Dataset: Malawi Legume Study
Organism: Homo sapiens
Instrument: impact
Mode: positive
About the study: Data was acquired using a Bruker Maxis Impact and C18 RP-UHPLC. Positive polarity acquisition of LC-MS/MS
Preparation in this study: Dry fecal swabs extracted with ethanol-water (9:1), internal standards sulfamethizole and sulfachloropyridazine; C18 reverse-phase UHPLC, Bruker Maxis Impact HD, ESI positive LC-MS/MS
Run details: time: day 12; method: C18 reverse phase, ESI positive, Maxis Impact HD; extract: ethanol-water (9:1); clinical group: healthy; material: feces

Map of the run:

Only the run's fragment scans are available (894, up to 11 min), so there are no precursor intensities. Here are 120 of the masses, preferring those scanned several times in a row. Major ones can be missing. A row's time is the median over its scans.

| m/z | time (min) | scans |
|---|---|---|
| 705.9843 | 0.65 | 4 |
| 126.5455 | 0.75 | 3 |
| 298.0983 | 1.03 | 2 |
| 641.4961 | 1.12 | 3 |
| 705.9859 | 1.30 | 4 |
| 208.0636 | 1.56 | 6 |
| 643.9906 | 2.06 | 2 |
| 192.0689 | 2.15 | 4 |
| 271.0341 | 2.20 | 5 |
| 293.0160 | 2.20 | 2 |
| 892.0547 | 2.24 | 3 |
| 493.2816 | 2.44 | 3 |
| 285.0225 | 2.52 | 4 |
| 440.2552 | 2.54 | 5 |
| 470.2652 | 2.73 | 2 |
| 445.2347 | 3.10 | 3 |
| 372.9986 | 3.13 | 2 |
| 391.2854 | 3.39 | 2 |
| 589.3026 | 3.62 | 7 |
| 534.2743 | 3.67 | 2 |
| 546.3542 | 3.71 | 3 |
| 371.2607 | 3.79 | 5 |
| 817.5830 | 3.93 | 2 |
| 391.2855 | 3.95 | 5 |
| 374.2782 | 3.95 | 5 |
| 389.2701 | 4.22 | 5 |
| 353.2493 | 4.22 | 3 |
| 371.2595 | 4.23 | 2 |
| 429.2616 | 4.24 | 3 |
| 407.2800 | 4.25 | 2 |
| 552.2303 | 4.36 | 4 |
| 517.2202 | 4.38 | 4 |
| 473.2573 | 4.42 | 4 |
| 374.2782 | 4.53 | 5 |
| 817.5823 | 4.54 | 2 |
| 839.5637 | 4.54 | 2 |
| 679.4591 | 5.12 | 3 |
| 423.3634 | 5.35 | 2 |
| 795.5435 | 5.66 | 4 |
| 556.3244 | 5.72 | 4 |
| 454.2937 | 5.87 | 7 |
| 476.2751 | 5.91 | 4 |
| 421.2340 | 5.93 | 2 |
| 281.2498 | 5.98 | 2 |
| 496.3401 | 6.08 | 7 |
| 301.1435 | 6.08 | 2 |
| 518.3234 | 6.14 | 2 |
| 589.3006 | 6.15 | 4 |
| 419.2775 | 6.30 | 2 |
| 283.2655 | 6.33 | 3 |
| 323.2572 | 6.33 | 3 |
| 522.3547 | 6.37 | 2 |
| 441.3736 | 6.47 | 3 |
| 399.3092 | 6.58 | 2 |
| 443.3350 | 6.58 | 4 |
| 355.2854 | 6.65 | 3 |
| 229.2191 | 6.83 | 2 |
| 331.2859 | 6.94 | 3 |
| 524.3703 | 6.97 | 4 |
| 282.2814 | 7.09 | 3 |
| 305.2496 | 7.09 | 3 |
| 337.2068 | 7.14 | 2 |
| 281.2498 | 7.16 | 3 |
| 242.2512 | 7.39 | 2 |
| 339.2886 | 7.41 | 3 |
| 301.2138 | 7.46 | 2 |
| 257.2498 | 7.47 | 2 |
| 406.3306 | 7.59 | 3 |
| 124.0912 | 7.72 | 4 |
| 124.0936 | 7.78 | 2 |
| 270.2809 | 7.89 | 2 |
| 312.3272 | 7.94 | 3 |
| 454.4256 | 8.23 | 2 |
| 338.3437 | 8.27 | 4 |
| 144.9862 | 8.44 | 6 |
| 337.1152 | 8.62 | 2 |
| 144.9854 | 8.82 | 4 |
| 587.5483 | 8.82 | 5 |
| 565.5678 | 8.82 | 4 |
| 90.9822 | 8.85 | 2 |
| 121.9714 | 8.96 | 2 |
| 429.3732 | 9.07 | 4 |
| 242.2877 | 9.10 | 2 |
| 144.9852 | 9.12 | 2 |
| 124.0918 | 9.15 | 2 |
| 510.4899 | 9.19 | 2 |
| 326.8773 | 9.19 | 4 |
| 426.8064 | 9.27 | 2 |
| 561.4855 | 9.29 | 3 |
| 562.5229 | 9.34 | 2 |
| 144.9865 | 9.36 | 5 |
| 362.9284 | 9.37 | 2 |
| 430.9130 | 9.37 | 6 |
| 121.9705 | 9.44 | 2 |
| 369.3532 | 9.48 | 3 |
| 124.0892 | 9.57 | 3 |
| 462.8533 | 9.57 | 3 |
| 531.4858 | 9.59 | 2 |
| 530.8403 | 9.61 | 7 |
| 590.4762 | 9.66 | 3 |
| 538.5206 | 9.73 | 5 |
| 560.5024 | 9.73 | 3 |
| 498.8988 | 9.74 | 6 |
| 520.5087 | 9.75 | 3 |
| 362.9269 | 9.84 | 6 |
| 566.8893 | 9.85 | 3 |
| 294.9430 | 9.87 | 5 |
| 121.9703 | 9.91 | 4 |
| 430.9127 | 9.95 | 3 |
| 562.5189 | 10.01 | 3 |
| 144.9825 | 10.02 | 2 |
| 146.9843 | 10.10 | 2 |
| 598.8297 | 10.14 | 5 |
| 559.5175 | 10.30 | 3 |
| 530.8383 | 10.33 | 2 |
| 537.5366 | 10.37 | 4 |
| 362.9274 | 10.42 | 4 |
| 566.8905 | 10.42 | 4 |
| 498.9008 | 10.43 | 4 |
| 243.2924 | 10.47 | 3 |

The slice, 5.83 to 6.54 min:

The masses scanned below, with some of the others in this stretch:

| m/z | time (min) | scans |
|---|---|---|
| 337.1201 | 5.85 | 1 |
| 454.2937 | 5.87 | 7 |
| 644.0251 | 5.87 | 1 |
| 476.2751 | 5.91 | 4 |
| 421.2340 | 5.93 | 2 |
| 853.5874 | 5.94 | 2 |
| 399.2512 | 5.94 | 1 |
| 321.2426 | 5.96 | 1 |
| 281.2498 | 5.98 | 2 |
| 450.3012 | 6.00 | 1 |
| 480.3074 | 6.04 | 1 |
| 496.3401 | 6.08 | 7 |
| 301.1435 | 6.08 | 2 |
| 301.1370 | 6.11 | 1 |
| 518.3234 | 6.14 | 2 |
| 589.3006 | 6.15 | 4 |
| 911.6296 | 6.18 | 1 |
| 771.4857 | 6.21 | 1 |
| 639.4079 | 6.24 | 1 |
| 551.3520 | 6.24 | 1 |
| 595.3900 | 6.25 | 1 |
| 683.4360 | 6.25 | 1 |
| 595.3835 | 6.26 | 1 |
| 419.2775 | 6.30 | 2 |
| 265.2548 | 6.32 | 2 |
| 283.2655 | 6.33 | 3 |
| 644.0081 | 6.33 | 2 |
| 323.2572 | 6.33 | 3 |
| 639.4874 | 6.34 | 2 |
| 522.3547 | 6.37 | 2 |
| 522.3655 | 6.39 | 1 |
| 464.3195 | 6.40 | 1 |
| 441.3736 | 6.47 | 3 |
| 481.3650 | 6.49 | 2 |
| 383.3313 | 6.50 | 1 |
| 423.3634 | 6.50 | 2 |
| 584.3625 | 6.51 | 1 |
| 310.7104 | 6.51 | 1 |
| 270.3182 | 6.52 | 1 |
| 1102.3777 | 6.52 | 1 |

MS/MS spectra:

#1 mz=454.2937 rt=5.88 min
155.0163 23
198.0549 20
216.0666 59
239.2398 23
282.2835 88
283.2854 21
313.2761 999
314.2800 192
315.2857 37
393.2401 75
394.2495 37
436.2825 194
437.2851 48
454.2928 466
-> [M+H]+ of LPE 16:0, C21H44NO7P (rule-based lipid annotation).
Fragment ions:
454.2928: C21H45NO7P+ precursor
436.2825: C21H43NO6P+ loss of H2O
393.2401: C19H38O6P+ loss of C2H7NO
313.2761: C19H37O3+

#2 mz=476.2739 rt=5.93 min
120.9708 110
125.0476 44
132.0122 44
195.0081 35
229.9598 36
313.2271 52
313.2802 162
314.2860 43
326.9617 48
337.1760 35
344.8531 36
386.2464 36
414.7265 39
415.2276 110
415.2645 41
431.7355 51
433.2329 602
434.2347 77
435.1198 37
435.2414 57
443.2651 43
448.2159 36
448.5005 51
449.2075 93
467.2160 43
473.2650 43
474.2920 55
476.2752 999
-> Comes out with scan 1, and together they fit one molecule, C21H44NO7P, as [M+H]+ there and [M+Na]+ here. A weak lead: LPE 16:0, C21H44NO7P, [M+Na]+. (p = 0.51).
Fragment ions:
476.2752: C21H44NNaO7P+ precursor
433.2329: C19H39NaO7P+ loss of C2H5N

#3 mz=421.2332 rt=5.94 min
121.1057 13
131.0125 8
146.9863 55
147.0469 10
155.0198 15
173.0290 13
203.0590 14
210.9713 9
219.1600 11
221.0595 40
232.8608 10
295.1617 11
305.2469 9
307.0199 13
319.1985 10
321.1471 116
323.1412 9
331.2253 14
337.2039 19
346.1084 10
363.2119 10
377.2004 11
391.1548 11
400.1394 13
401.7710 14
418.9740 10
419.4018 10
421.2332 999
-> Ion formula C18H39NaO7P+; adduct and structure open.

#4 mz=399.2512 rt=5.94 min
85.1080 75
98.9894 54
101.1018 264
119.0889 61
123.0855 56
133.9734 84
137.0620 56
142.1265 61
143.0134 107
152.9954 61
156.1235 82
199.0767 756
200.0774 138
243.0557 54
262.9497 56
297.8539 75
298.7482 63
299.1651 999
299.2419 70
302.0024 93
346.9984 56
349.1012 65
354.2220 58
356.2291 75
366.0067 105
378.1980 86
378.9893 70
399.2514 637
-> Best ion formula, uncertain: C18H40O7P+.

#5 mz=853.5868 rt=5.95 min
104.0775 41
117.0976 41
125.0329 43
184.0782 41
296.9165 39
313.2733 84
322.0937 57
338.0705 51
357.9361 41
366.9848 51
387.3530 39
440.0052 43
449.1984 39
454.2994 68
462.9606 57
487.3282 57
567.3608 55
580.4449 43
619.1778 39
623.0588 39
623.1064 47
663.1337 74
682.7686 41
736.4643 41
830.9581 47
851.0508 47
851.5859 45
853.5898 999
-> Ion formula C42H86NaO15+; adduct and structure open. This ion alone may not settle the call.

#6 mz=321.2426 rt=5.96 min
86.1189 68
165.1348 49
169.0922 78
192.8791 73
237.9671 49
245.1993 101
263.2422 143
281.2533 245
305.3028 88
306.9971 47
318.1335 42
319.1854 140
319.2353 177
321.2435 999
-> Best ion formula, uncertain: C20H33O3+. A better scan would help confirm this.

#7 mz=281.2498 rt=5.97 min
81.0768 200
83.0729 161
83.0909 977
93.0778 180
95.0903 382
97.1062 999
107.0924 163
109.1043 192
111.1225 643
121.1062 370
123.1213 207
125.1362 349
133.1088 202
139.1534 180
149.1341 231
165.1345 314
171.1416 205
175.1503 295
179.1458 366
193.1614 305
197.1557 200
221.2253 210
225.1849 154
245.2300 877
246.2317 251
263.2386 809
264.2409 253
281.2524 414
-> Ion formula C18H33O2+; adduct and structure open. A better scan would help confirm this. Much of the strong signal is not assigned to this ion.

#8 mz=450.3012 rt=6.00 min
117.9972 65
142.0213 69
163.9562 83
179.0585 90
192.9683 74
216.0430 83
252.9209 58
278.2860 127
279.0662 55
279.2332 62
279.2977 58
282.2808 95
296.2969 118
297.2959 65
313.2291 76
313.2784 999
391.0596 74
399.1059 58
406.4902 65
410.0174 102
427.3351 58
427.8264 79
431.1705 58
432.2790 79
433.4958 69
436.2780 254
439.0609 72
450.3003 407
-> Best ion formula, uncertain: C22H45NO6P+. A better scan would help confirm this. Much of the strong signal is not assigned to this ion.

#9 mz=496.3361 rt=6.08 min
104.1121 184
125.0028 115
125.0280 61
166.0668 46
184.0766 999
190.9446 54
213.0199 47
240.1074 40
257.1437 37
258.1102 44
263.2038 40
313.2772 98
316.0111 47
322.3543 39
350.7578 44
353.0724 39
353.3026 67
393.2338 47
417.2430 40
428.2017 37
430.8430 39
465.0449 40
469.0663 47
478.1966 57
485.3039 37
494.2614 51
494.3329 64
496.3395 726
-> Ion formula C24H51NO7P+; adduct and structure open. A better scan would help confirm this. (p = 0.95).
Fragment ions:
353.3026: C22H41O3+
258.1102: C8H21NO6P+
184.0766: C12H10NO+

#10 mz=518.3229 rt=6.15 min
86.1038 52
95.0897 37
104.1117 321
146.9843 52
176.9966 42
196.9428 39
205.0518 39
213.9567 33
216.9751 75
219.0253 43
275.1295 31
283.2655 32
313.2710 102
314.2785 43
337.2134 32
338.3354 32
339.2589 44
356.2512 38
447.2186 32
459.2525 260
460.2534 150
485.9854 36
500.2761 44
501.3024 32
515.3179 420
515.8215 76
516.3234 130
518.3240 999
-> Ion formula C24H50NNaO7P+; adduct and structure open.

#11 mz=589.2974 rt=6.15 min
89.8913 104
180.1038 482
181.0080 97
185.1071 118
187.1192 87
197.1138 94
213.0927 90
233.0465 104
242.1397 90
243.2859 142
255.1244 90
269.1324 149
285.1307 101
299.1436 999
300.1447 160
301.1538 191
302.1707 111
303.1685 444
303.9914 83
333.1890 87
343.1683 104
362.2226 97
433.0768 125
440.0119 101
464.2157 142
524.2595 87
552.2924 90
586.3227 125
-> Likely formula C33H40N4O6 ([M+H]+, ion C33H41N4O6+). A better scan would help confirm this. (p = 0.75).
Ranked candidates for C33H40N4O6 [M+H]+:
C=CC1=C(C)C(Cc2[nH]c(Cc3[nH]c(CC4NC(=O)C(C)=C4C=C)c(C)c3CCC(=O)O)c(CCC(=O)O)c2C)NC1=O: 15%
none of these: 85%
Fragment ions:
464.2157: C26H30N3O5+
362.2226: C23H28N3O+
343.1683: C24H23O2+
302.1707: C13H24N3O5+
301.1538: C17H21N2O3+
299.1436: C22H19O+
269.1324: C21H17+
242.1397: C12H20NO4+
213.0927: C14H13O2+
197.1138: C6H17N2O5+
187.1192: C7H15N4O2+
185.1071: C12H13N2+

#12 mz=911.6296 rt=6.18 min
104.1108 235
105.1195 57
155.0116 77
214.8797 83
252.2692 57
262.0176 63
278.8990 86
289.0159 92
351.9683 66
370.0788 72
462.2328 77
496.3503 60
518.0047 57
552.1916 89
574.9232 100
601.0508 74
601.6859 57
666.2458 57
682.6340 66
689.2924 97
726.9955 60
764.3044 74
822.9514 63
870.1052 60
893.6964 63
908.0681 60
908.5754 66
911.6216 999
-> Best ion formula, uncertain: C45H92NaO16+. This ion alone may not settle the call.

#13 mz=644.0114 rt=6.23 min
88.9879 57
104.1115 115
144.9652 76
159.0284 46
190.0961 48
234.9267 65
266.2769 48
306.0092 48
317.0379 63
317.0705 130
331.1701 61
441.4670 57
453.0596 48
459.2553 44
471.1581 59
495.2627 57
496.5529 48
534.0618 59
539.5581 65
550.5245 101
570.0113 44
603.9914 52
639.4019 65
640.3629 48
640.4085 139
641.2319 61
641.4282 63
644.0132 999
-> Neutral losses: C2H2O3 to 570.0113.

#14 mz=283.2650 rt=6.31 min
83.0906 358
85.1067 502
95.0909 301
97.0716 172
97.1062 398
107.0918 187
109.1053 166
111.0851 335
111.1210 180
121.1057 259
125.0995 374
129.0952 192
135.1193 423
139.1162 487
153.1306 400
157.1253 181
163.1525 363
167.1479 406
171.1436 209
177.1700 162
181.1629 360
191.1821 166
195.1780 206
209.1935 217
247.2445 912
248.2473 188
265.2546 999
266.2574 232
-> Probably FA 18:1, C18H34O2, as [M+H]+. Much of the strong signal is not assigned to this ion.

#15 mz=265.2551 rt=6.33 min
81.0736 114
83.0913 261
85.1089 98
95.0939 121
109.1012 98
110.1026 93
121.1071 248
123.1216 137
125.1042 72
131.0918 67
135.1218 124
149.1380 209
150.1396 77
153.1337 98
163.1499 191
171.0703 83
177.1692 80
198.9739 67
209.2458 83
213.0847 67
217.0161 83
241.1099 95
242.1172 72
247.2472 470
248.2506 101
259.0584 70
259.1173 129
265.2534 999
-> Elutes with scan 14, and the two masses fit one molecule, C18H34O2, as [M+H]+ there and [M+H-H2O]+ here. That would make the ion C18H33O+.

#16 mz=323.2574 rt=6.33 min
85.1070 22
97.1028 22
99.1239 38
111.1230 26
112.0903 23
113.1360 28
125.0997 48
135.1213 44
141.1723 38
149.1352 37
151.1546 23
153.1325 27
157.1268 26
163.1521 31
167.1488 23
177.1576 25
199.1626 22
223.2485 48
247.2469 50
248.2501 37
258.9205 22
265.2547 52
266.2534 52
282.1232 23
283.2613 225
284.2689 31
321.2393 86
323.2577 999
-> Best ion formula, uncertain: C20H35O3+.

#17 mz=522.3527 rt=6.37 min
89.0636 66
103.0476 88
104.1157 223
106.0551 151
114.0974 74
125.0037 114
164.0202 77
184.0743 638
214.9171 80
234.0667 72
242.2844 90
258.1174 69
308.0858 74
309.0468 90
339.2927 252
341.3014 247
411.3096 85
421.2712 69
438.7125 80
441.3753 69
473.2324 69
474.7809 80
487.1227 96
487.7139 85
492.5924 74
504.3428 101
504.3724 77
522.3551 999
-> Ion formula C26H53NO7P+; adduct and structure open. A better scan would help confirm this.

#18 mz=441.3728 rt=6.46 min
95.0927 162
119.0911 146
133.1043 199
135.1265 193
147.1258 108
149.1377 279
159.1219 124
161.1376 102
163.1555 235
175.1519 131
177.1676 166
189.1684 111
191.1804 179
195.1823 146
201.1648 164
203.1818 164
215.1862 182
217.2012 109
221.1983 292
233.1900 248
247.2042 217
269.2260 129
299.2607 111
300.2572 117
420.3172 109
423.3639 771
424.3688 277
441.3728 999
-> Ion formula C30H49O2+; adduct and structure open.

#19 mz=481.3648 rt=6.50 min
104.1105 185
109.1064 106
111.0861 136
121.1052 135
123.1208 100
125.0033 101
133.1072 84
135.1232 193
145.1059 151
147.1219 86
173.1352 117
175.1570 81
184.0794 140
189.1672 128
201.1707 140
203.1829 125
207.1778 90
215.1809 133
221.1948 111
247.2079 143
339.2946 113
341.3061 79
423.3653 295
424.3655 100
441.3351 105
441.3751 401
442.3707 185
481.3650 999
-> Ion formula C30H50NaO3+; adduct and structure open. A better scan would help confirm this.

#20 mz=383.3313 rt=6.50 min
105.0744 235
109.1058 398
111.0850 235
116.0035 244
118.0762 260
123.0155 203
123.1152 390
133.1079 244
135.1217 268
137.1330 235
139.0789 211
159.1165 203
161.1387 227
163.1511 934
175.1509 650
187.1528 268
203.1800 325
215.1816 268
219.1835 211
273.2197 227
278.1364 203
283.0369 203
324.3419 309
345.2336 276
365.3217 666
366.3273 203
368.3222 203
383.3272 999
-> Neutral losses: H2O to 365.3217.

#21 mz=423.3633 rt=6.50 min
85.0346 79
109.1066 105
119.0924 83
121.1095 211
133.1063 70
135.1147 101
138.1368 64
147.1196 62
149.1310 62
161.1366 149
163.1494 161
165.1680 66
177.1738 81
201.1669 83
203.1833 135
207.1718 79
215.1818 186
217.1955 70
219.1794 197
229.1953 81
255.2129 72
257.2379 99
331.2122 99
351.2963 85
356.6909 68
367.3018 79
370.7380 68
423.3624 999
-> Best ion formula, uncertain: C30H47O+.

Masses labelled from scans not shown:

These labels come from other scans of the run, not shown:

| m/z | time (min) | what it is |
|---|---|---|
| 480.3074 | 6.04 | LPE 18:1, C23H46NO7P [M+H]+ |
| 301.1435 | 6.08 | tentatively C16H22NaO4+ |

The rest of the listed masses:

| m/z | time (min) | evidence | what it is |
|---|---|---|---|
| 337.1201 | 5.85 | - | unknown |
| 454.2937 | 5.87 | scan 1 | LPE 16:0, C21H44NO7P [M+H]+ |
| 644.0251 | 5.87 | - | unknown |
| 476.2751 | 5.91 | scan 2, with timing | probably [M+Na]+ of the molecule that gives 454.2937 (LPE 16:0) |
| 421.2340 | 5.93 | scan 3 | probably C18H39NaO7P+ |
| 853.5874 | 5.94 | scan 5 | probably C42H86NaO15+ |
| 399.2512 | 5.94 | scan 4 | tentatively C18H40O7P+ |
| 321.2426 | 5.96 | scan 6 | tentatively C20H33O3+ |
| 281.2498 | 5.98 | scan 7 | probably C18H33O2+ (the spectrum may be mixed) |
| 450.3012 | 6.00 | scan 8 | tentatively C22H45NO6P+ (the spectrum may be mixed) |
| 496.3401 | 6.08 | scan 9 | probably C24H51NO7P+ |
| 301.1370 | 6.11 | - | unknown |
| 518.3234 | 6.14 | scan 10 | probably C24H50NNaO7P+ |
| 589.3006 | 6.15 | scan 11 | probably C33H40N4O6 [M+H]+ |
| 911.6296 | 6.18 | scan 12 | tentatively C45H92NaO16+ |
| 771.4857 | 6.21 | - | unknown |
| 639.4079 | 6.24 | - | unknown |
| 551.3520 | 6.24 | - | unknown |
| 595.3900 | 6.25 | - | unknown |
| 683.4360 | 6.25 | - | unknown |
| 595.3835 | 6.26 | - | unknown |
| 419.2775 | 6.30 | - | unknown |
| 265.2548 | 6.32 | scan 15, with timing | probably [M+H-H2O]+ of the molecule that gives 283.2655 (likely FA 18:1) |
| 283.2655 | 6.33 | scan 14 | likely FA 18:1, C18H34O2 [M+H]+ (the spectrum may be mixed) |
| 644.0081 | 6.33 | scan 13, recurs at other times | unknown (perhaps background, or a peak's tail) |
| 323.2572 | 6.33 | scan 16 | tentatively C20H35O3+ |
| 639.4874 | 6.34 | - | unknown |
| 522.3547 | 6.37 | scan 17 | probably C26H53NO7P+ |
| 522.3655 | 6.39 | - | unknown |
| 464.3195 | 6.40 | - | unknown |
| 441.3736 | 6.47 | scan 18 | probably C30H49O2+ |
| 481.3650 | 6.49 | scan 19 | probably C30H50NaO3+ |
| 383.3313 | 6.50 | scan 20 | unknown |
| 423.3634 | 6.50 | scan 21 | tentatively C30H47O+ |
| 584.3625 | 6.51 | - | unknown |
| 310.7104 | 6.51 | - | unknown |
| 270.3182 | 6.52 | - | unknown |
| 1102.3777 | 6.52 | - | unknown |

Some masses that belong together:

- At 5.87 min, 2 masses probably come from one molecule, LPE 16:0 (C21H44NO7P): 454.2937 [M+H]+ and 476.2751 [M+Na]+.
- At 6.33 min, 2 masses probably come from one molecule, likely FA 18:1 (C18H34O2): 283.2655 [M+H]+ and 265.2548 [M+H-H2O]+.